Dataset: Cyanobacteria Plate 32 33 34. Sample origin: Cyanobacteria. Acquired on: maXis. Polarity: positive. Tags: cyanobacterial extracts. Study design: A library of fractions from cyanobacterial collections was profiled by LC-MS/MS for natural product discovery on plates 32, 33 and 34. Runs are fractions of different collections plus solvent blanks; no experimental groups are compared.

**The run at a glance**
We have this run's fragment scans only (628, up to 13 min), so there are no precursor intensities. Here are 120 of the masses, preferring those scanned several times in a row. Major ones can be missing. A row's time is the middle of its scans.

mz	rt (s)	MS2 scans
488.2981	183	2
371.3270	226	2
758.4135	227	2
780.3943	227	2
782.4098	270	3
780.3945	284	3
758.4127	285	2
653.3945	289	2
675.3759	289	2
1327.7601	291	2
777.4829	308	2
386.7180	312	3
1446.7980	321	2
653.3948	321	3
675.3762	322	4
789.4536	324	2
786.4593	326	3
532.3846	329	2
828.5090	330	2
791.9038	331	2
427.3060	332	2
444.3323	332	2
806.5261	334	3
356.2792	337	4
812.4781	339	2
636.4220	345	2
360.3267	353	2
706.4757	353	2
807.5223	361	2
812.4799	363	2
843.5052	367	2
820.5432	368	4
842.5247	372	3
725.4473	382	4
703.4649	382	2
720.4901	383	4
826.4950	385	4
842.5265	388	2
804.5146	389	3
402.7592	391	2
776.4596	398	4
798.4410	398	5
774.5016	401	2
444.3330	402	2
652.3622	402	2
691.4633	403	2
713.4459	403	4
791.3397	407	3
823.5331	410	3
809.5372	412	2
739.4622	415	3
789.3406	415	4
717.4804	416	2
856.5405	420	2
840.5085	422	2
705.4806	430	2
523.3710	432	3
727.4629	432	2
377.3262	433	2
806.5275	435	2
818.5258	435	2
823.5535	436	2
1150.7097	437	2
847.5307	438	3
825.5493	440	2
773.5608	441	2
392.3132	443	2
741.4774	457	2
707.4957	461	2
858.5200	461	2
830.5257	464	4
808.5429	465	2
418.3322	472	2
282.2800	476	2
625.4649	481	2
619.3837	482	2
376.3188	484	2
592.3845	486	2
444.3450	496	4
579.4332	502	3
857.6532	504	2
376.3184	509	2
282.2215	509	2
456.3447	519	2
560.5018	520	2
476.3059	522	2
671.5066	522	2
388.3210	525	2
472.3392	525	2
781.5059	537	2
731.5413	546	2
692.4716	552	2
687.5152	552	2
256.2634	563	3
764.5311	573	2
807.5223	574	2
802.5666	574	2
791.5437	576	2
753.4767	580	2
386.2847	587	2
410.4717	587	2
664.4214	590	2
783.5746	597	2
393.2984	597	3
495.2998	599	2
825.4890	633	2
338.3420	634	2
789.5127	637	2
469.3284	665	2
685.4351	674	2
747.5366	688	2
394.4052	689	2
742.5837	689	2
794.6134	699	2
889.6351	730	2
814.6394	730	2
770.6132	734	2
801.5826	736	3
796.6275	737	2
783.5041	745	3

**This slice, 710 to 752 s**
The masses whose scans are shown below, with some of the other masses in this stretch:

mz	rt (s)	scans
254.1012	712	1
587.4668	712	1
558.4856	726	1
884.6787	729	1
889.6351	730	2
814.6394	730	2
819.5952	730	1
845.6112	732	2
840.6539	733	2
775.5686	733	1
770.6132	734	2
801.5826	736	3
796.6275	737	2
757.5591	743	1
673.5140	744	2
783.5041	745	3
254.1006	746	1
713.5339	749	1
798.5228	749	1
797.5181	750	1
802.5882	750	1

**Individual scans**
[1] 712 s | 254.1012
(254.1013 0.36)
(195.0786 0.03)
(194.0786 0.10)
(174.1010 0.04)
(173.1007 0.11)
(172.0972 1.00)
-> Ion C10H17NNaO5+, likely [M+Na]+ of C10H17NO5; structure open. Confidence 0.91. Class: Carboxylic acids and derivatives.
Peaks: 254.1013 C10H17NNaO5+ (precursor); 194.0786 C8H13NNaO3+ (loss of C2H4O2); 172.0972 C8H14NO3+ (loss of C2H3NaO2)
Structure candidates for C10H17NO5 [M+Na]+, most likely first: 2-[acetyl(2-acetyloxyethyl)amino]ethyl acetate, CC(=O)OCCN(CCOC(C)=O)C(C)=O (42%); (2-acetamido-3-acetyloxybutyl) acetate, CC(=O)NC(COC(C)=O)C(C)OC(C)=O (4%); CC(=O)OCC(COC(C)=O)N(C)C(C)=O (in silico) (3%); not listed (51%)

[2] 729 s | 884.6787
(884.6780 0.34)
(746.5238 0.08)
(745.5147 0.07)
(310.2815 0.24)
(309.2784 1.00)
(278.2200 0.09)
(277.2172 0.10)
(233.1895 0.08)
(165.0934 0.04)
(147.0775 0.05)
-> Ion C50H94NO11+, likely [M+NH4]+ of C50H90O11; structure open. Confidence 0.80. Class: Benzene and substituted derivatives.
Peaks: 884.6780 C50H94NO11+ (precursor); 309.2784 C20H37O2+; 277.2172 C18H29O2+; 233.1895 C16H25O+
Structure candidates for C50H90O11 [M+NH4]+, most likely first: CCCCCCCCC=CCCCCCCCC(=O)OCCOCCOCCOCCOCCOCCOCCOCCOCCOc1ccc(CCCCCCCC)cc1 (in silico) (20%); not listed (80%)

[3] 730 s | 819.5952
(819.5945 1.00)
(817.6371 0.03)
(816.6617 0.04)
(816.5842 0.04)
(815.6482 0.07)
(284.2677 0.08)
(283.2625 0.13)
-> Ion formula C46H84NaO10+; adduct and structure open. Another ion of the same compound would help confirm this.

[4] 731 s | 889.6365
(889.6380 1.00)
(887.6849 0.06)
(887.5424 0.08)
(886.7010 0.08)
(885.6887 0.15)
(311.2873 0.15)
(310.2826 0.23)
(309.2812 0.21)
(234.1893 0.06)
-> Comes out with scan 2, and together they fit one molecule, C50H90O11, as [M+NH4]+ there and [M+Na]+ here. That would make the ion C50H90NaO11+.

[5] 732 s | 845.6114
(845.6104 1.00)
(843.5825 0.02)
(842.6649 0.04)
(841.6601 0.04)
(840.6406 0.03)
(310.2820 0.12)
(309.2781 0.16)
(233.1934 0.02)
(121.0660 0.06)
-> Best ion formula, uncertain: C48H86NaO10+. Another ion of the same compound would help confirm this.

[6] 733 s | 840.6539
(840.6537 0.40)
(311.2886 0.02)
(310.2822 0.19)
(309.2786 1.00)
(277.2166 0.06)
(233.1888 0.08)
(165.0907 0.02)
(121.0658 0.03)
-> Ion C48H90NO10+, likely [M+NH4]+ of C48H86O10; structure open. Confidence 0.76.
Peaks: 840.6537 C48H90NO10+ (precursor); 309.2786 C20H37O2+; 277.2166 C18H29O2+; 233.1888 C16H25O+
Structure candidates for C48H86O10 [M+NH4]+, most likely first: CCCCCCCCC=CCCCCCCCC(=O)OCCOCCOCCOCCOCCOCCOCCOCCOc1ccc(CCCCCCCC)cc1 (in silico) (22%); not listed (78%)

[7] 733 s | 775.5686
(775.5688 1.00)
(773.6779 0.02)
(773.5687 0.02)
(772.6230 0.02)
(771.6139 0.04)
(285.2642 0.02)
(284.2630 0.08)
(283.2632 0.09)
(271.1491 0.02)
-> Best ion formula, uncertain: C44H80NaO9+. Another ion of the same compound would help confirm this.

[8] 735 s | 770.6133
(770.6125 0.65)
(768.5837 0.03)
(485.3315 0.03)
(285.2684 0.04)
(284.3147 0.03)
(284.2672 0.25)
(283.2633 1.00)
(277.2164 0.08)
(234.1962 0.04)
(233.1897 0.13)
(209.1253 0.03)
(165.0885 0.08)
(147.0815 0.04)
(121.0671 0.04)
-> Tentatively CCCCCCCCCCCCCCCC(=O)OCCOCCOCCOCCOCCOCCOCCOc1ccc(CCCCCCCC)cc1 or a related isomer (C44H80O9, [M+NH4]+). Confidence 0.52. Class: Benzene and substituted derivatives.
Peaks: 770.6125 C44H84NO9+ (precursor); 283.2633 C18H35O2+; 277.2164 C18H29O2+; 233.1897 C16H25O+
Structure candidates for C44H80O9 [M+NH4]+, most likely first: CCCCCCCCCCCCCCCC(=O)OCCOCCOCCOCCOCCOCCOCCOc1ccc(CCCCCCCC)cc1 (42%); CCCCCCCCCCCCCCCC(=O)OCCOCCOCCOCCOCCOCCOCCOc1ccc(C(C)(C)CC(C)(C)C)cc1 (in silico) (3%); not listed (55%)

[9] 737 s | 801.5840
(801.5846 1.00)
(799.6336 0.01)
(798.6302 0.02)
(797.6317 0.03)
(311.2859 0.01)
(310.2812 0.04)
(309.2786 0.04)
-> Best ion formula, uncertain: C46H82NaO9+. Another ion of the same compound would help confirm this.

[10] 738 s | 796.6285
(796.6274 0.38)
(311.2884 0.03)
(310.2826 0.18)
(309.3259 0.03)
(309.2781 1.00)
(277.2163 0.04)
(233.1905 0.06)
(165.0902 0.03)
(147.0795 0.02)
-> Ion C46H86NO9+, likely [M+NH4]+ of C46H82O9; structure open. Confidence 0.78.
Peaks: 796.6274 C46H86NO9+ (precursor); 309.2781 C20H37O2+; 277.2163 C18H29O2+; 233.1905 C16H25O+
Structure candidates for C46H82O9 [M+NH4]+, most likely first: CCCCCCCCC=CCCCCCCCC(=O)OCCOCCOCCOCCOCCOCCOCCOc1ccc(CCCCCCCC)cc1 (in silico) (22%); not listed (78%)

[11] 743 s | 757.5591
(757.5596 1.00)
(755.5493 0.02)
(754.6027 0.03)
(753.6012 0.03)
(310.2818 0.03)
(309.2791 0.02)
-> Ion formula C44H78NaO8+; adduct and structure open. Another ion of the same compound would help confirm this.

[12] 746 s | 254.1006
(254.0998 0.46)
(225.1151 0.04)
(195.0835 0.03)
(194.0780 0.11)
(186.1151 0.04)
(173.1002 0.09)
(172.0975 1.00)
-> Ion C10H17NNaO5+, likely [M+Na]+ of C10H17NO5; structure open. Confidence 0.91. Class: Carboxylic acids and derivatives.
Peaks: 254.0998 C10H17NNaO5+ (precursor); 194.0780 C8H13NNaO3+ (loss of C2H4O2); 172.0975 C8H14NO3+ (loss of C2H3NaO2)
Structure candidates for C10H17NO5 [M+Na]+, most likely first: 2-[acetyl(2-acetyloxyethyl)amino]ethyl acetate, CC(=O)OCCN(CCOC(C)=O)C(C)=O (42%); (2-acetamido-3-acetyloxybutyl) acetate, CC(=O)NC(COC(C)=O)C(C)OC(C)=O (4%); CC(=O)OCC(COC(C)=O)N(C)C(C)=O (in silico) (3%); not listed (51%)

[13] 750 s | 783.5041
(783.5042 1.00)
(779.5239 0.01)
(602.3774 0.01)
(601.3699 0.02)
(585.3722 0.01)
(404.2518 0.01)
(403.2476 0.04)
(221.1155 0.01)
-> Best ion formula, uncertain: C44H72NaO10+. This scan alone may not settle the call. Confidence 0.82.
Peaks: 783.5042 C44H72NaO10+ (precursor); 585.3722 C33H54NaO7+ (loss of C11H18O3); 221.1155 C11H18NaO3+

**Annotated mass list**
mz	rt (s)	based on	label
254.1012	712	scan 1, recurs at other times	probably C10H17NO5 [M+Na]+ (perhaps background, or a peak's tail)
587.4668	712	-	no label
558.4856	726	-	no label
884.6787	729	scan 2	probably C50H90O11 [M+NH4]+
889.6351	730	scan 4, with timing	probably [M+Na]+ of the molecule that gives 884.6787 (C50H90O11)
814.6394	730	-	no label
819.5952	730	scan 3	probably C46H84NaO10+
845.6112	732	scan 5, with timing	probably [M+Na]+ of the molecule that gives 840.6539 (C48H86O10)
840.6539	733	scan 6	probably C48H86O10 [M+NH4]+
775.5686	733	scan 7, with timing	probably [M+Na]+ of the molecule that gives 770.6132 (C44H80O9), usually a lab contaminant
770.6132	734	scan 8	tentatively CCCCCCCCCCCCCCCC(=O)OCCOCCOCCOCCOCCOCCOCCOc1ccc(CCCCCCCC)cc1 or an isomer, C44H80O9 [M+NH4]+, usually a lab contaminant
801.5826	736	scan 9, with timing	probably [M+Na]+ of the molecule that gives 796.6275 (C46H82O9)
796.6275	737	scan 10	probably C46H82O9 [M+NH4]+
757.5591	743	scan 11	probably C44H78NaO8+
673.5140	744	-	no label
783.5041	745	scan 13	tentatively C44H72NaO10+
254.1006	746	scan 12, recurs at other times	probably C10H17NO5 [M+Na]+ (perhaps background, or a peak's tail)
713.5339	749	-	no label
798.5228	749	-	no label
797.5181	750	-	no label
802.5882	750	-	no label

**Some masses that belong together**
- At 729 s, 2 masses probably come from one molecule, C50H90O11: 884.6787 [M+NH4]+ and 889.6351 [M+Na]+.
- At 733 s, 2 masses probably come from one molecule, C48H86O10: 840.6539 [M+NH4]+ and 845.6112 [M+Na]+.
- At 734 s, 2 masses probably come from one molecule, tentatively CCCCCCCCCCCCCCCC(=O)OCCOCCOCCOCCOCCOCCOCCOc1ccc(CCCCCCCC)cc1 or an isomer (C44H80O9), usually a lab contaminant: 770.6132 [M+NH4]+ and 775.5686 [M+Na]+.
- At 737 s, 2 masses probably come from one molecule, C46H82O9: 796.6275 [M+NH4]+ and 801.5826 [M+Na]+.